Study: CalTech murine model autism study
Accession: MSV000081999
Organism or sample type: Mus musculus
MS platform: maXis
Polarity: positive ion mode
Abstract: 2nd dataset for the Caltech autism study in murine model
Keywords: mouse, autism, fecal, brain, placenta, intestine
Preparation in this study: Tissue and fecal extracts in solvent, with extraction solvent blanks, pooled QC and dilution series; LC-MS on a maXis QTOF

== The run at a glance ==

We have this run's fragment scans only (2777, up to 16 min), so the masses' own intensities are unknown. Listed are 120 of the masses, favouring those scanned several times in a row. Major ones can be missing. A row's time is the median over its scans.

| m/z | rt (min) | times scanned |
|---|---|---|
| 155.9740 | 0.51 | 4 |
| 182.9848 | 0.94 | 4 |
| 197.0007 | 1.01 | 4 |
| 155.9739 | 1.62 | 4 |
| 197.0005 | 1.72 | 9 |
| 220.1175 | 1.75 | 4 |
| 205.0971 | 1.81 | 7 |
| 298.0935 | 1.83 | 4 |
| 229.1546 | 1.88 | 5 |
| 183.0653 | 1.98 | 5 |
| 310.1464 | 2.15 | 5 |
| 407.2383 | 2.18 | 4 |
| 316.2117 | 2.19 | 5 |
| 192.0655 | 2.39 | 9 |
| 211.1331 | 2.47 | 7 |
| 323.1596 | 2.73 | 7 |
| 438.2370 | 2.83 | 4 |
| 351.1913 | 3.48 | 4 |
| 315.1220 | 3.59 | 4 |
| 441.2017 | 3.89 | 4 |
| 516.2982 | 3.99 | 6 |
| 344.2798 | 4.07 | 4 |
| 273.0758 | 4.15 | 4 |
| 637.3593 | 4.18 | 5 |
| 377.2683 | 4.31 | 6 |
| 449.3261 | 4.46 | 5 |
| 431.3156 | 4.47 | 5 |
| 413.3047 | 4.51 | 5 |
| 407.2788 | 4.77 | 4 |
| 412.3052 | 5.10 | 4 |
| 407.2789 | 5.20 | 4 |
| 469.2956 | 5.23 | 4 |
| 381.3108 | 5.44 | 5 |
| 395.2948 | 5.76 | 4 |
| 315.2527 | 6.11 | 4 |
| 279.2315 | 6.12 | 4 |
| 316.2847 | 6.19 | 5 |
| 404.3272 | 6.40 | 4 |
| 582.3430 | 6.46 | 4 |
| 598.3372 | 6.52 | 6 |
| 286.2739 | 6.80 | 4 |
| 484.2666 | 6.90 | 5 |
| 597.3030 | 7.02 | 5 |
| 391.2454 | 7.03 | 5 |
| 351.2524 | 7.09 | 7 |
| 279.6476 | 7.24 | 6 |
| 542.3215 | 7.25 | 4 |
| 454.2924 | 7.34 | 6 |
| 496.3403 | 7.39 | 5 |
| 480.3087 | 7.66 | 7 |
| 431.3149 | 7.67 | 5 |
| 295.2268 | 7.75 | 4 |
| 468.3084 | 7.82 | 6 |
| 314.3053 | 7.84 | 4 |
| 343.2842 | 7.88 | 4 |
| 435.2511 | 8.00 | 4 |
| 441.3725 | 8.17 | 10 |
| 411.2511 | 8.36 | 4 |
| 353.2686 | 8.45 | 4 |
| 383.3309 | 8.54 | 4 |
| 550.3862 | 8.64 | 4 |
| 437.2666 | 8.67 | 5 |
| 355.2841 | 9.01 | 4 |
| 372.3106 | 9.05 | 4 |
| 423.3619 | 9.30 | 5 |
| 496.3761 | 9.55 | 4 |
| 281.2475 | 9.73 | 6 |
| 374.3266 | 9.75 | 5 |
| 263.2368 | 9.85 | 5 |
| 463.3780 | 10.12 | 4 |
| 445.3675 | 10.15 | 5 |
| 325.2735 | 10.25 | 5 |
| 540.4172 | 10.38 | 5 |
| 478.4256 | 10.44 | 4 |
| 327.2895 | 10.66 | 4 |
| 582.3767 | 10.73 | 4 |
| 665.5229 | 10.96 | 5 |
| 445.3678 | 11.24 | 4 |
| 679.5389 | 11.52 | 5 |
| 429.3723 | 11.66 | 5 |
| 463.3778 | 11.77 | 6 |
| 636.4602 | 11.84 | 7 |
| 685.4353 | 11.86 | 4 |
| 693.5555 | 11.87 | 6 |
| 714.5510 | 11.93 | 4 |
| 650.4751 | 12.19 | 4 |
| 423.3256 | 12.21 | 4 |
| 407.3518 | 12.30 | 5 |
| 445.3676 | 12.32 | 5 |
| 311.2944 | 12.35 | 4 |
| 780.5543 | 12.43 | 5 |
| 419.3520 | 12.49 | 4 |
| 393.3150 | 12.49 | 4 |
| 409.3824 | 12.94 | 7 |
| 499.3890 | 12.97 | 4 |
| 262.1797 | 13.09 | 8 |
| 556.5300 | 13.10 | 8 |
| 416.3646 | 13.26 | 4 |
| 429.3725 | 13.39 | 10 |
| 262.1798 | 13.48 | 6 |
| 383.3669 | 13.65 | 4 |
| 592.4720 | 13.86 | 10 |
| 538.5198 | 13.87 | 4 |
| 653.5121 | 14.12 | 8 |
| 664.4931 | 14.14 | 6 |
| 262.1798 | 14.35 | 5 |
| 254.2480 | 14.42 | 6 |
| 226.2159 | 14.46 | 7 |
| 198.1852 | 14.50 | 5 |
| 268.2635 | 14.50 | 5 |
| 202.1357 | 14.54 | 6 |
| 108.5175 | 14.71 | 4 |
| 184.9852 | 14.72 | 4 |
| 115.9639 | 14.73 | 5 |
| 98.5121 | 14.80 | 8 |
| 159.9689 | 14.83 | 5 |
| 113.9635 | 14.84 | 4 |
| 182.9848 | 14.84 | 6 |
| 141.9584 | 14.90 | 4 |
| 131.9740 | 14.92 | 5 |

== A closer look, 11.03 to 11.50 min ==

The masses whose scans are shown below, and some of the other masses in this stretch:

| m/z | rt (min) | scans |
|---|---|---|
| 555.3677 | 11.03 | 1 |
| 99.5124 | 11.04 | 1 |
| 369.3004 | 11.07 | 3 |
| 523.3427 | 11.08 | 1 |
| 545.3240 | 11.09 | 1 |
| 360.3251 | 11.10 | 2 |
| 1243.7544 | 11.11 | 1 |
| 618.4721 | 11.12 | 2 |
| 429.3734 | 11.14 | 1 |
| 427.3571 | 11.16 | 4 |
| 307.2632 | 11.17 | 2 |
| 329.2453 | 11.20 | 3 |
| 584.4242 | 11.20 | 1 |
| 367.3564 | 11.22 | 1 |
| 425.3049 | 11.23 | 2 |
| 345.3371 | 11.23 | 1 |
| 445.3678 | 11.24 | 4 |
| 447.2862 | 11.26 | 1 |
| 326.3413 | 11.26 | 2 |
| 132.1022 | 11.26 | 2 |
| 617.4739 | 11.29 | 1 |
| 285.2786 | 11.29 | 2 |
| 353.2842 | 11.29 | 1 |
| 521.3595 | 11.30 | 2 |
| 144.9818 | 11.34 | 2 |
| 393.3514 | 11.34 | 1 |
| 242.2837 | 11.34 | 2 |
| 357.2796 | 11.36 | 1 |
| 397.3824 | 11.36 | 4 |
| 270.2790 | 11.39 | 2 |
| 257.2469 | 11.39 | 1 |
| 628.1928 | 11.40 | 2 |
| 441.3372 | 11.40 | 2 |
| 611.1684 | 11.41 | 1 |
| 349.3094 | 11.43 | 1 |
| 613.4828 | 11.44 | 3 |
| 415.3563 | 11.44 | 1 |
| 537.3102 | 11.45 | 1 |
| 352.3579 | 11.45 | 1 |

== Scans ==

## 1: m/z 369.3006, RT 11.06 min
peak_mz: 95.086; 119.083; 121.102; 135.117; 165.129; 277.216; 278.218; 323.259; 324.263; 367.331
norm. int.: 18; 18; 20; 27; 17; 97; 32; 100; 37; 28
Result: Tentative composition C22H41O4+. This scan alone may not settle the call. Much of the strong signal is not assigned to this ion.

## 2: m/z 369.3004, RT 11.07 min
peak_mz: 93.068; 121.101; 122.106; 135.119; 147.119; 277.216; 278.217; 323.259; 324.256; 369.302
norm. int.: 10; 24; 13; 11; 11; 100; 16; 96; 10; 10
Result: Tentative composition C22H41O4+. This scan alone may not settle the call. Much of the strong signal is not assigned to this ion.

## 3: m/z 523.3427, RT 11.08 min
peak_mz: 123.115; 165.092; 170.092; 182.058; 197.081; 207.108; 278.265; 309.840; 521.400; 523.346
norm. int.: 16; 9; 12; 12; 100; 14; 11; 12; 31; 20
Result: Small ions: 170.092 C7H12N3O2+.

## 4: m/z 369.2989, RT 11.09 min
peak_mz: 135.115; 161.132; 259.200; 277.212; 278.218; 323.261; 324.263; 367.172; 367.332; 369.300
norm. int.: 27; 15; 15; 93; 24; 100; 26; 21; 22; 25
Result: Tentative composition C22H41O4+. This scan alone may not settle the call. Much of the strong signal is not assigned to this ion.

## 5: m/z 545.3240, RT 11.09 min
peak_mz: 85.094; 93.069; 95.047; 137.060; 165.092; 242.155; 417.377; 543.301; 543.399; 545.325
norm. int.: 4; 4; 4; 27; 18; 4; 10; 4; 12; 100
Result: Small ions: 137.060 C8H9O2+, 93.069 C7H9+.

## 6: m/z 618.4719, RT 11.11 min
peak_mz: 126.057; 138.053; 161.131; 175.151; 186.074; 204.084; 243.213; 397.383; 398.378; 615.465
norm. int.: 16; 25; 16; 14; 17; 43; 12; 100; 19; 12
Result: Likely formula C37H63NO6 ([M+H]+, ion C37H64NO6+). Likely class: Steroids and steroid derivatives.
Fragment ions: 398.378 C28H48N+ | 397.383 C29H49+

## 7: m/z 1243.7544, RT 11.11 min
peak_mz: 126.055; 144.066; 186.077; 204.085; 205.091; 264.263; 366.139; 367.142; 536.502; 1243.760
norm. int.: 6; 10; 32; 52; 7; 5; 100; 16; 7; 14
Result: Small ions: 144.066 C6H10NO3+, 126.055 C6H8NO2+.

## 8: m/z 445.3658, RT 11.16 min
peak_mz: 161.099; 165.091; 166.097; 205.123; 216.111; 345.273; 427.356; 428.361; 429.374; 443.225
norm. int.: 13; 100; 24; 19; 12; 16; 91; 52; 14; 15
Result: Likely formula C29H48O3 ([M+H]+, ion C29H49O3+). This scan alone may not settle the call.
Fragment ions: 427.356 C29H47O2+ | 205.123 C13H17O2+ | 165.091 C10H13O2+

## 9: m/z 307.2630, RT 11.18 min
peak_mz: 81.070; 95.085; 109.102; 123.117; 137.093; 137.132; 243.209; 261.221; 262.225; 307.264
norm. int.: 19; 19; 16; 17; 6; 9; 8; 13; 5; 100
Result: Ion formula C20H35O2+; adduct and structure open. This scan alone may not settle the call.
Fragment ions: 307.264 C20H35O2+ precursor | 261.221 C18H29O+ | 137.132 C10H17+ | 123.117 C9H15+ | 109.102 C8H13+ | 95.085 C7H11+ | 81.070 C6H9+

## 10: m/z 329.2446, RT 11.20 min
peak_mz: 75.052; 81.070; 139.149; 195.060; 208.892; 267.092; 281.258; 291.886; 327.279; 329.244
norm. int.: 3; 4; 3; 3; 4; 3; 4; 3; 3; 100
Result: Ion formula C20H34NaO2+; adduct and structure open. Another ion of the same compound would help confirm this.

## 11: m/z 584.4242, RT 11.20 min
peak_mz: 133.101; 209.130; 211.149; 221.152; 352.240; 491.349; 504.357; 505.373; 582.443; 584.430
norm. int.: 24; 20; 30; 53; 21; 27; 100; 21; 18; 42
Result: Small ions: 133.101 C10H13+.

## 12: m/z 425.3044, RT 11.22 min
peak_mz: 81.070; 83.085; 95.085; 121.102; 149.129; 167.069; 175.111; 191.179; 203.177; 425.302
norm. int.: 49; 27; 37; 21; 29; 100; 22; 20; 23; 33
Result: Ion formula C28H41O3+; adduct and structure open. Likely class: Prenol lipids.
Possible structures for C28H40O3 [M+H]+ (probability): COC1=CC(=O)C(C)=C(CC=C(C)CCC=C(C)CCC=C(C)CCC=C(C)C)C1=O 0.26 | not listed 0.74
Fragment ions: 425.302 C28H41O3+ precursor | 191.179 C14H23+ | 175.111 C12H15O+ | 167.069 C9H11O3+ | 121.102 C9H13+ | 95.085 C7H11+ | 83.085 C6H11+ | 81.070 C6H9+

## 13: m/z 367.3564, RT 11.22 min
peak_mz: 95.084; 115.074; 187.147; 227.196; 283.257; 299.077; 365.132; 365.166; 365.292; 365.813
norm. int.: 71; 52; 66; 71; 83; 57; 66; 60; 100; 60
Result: Tentative composition C24H47O2+.

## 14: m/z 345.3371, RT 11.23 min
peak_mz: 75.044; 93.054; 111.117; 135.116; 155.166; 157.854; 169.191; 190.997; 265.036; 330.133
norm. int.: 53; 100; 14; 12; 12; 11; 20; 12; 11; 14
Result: A weak lead: MG O-18:0, C21H44O3, [M+H]+. This scan alone may not settle the call.
Fragment ions: 135.116 C10H15+ | 111.117 C8H15+ | 93.054 C3H9O3+ | 75.044 C3H7O2+

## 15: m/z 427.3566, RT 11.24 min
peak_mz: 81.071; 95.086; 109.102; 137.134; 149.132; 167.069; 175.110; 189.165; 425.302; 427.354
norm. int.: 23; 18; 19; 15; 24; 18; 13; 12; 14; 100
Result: Small ions: 149.132 C11H17+, 95.086 C7H11+.

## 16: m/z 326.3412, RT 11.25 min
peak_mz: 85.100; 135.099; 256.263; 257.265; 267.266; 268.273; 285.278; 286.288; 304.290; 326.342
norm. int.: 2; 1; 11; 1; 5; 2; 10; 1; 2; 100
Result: Likely formula C21H43NO ([M+H]+, ion C21H44NO+).

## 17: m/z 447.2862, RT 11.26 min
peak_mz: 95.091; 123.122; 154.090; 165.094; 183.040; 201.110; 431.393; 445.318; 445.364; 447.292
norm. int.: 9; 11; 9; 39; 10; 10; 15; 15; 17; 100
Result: Unknown.

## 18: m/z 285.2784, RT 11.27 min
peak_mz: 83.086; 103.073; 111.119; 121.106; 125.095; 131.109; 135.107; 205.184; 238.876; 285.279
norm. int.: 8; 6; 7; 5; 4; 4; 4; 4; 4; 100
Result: Likely formula C18H36O2 ([M+H]+, ion C18H37O2+).

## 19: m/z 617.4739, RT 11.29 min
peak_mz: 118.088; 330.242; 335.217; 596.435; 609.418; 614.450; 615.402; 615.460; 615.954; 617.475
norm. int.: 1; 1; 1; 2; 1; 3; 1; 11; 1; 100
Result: Tentative composition C36H66NaO6+. Another ion of the same compound would help confirm this.

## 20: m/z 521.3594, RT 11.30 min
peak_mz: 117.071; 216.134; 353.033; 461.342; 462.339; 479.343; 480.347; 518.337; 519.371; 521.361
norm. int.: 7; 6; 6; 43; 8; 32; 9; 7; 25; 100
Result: Tentative composition C32H50NaO4+.

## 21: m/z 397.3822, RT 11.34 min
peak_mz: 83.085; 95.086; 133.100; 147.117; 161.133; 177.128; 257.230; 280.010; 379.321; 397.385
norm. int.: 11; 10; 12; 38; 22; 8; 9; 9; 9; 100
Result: Tentative composition C29H49+.

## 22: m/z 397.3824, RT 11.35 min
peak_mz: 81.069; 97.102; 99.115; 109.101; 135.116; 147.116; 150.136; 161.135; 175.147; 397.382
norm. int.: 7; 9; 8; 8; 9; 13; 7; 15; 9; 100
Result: Tentative composition C29H49+.

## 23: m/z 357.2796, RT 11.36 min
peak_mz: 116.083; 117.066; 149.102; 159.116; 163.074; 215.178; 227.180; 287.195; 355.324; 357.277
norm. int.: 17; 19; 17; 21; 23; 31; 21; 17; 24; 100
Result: Ion formula C24H37O2+; adduct and structure open. This scan alone may not settle the call.

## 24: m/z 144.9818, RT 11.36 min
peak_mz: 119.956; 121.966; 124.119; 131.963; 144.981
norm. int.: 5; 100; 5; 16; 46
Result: Likely inorganic or metal-containing ion.

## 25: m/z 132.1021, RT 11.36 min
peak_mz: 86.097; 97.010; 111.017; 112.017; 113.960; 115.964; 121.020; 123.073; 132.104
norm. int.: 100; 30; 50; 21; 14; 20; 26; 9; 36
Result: [M+H]+ of C6H13NO2; a weak lead is Leucine, CC(C)CC(N)C(=O)O or something close to it. Much of the strong signal is not assigned to this ion.

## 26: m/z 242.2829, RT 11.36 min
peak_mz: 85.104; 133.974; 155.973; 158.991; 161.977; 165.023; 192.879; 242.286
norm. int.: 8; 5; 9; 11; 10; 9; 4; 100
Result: Tentative composition C16H36N+. This scan alone may not settle the call.

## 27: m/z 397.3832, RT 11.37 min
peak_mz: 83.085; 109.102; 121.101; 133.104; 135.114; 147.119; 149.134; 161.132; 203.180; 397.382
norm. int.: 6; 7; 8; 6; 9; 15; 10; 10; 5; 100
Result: Ion formula C29H49+; adduct and structure open. This scan alone may not settle the call.

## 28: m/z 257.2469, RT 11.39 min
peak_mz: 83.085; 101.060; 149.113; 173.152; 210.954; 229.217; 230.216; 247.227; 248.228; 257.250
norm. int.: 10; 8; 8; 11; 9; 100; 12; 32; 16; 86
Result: Small ions: 101.060 C5H9O2+, 83.085 C6H11+.

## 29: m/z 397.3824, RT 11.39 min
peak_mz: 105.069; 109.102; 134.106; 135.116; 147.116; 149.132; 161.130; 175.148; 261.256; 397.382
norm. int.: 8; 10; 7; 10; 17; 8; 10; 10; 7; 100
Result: Ion formula C29H49+; adduct and structure open.

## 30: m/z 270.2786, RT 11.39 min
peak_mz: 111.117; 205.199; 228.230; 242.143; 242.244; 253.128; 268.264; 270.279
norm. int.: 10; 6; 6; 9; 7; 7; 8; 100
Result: Tentative composition C17H36NO+.

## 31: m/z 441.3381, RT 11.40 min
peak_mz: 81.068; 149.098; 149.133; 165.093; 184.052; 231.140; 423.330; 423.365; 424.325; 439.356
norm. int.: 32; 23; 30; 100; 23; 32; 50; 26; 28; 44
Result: Tentative composition C29H45O3+. This scan alone may not settle the call. Much of the strong signal is not assigned to this ion.

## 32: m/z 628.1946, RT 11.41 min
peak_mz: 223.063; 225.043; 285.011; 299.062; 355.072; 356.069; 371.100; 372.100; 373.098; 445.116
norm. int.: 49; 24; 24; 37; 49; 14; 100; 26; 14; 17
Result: Likely siloxane background ion.

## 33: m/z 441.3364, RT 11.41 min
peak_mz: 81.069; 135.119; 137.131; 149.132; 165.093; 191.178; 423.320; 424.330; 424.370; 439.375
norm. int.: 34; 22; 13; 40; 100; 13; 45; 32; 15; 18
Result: Ion formula C29H45O3+; adduct and structure open.

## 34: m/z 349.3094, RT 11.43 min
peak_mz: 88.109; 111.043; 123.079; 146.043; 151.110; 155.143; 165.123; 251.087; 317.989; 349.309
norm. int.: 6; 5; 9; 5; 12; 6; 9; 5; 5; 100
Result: Tentative composition C23H41O2+. The call may need more than this one scan.

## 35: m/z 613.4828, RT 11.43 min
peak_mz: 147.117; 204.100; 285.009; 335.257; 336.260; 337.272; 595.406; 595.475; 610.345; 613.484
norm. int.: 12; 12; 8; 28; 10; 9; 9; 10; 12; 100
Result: Likely formula C39H64O5 ([M+H]+, ion C39H65O5+).

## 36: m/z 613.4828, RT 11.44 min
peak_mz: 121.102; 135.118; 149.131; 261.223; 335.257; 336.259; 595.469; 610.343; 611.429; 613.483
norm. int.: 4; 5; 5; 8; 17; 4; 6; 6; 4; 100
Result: Likely formula C39H64O5 ([M+H]+, ion C39H65O5+).

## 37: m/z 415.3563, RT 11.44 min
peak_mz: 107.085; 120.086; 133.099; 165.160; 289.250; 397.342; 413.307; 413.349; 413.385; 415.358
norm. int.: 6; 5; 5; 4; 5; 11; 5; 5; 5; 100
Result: Tentative composition C28H47O2+.

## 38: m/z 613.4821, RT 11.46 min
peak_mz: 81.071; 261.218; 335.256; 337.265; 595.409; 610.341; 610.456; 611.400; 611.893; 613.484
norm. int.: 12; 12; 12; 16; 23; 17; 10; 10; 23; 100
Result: Tentative composition C39H65O5+.

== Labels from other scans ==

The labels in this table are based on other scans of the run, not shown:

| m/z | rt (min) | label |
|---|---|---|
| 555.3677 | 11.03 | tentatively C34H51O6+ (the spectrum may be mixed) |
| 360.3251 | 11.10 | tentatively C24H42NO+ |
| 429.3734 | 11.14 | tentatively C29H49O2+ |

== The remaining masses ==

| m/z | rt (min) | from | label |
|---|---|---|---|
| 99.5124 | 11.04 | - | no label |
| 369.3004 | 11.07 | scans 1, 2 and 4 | tentatively C22H41O4+ (the spectrum may be mixed) |
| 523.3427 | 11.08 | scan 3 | no label |
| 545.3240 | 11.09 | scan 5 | no label |
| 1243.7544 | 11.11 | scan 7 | no label |
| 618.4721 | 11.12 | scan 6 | probably C37H63NO6 [M+H]+ |
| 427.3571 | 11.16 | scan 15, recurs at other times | no label (perhaps background, or a peak's tail) |
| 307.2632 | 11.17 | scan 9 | probably C20H35O2+ |
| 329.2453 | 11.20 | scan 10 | probably C20H34NaO2+ |
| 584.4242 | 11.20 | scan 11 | no label |
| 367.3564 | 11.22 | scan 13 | tentatively C24H47O2+ |
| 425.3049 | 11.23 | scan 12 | C28H41O3+ |
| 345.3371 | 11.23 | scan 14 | tentatively MG O-18:0, C21H44O3 [M+H]+ |
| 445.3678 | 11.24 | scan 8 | probably C29H48O3 [M+H]+ |
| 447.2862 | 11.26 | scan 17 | no label |
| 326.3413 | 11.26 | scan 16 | probably C21H43NO [M+H]+ |
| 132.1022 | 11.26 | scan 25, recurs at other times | tentatively Leucine or an isomer, C6H13NO2 [M+H]+ (the spectrum may be mixed) (perhaps background, or a peak's tail) |
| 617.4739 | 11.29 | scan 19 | tentatively C36H66NaO6+ |
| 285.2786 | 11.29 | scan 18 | probably C18H36O2 [M+H]+ |
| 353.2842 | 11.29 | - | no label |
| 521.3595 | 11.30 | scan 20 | tentatively C32H50NaO4+ |
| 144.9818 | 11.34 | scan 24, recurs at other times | probably an inorganic or metal-containing ion (perhaps background, or a peak's tail) |
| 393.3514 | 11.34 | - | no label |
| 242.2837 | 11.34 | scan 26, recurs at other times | tentatively C16H36N+ (perhaps background, or a peak's tail) |
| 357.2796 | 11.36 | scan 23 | probably C24H37O2+ |
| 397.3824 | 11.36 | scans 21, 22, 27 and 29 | tentatively C29H49+ |
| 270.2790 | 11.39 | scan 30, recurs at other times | tentatively C17H36NO+ (perhaps background, or a peak's tail) |
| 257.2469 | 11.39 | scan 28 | no label |
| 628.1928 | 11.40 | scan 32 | probably a siloxane background ion |
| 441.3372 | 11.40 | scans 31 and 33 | tentatively C29H45O3+ (the spectrum may be mixed) |
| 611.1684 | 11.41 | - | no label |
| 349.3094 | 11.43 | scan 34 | tentatively C23H41O2+ |
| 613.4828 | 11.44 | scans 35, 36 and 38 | probably C39H64O5 [M+H]+ |
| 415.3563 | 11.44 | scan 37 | tentatively C28H47O2+ |
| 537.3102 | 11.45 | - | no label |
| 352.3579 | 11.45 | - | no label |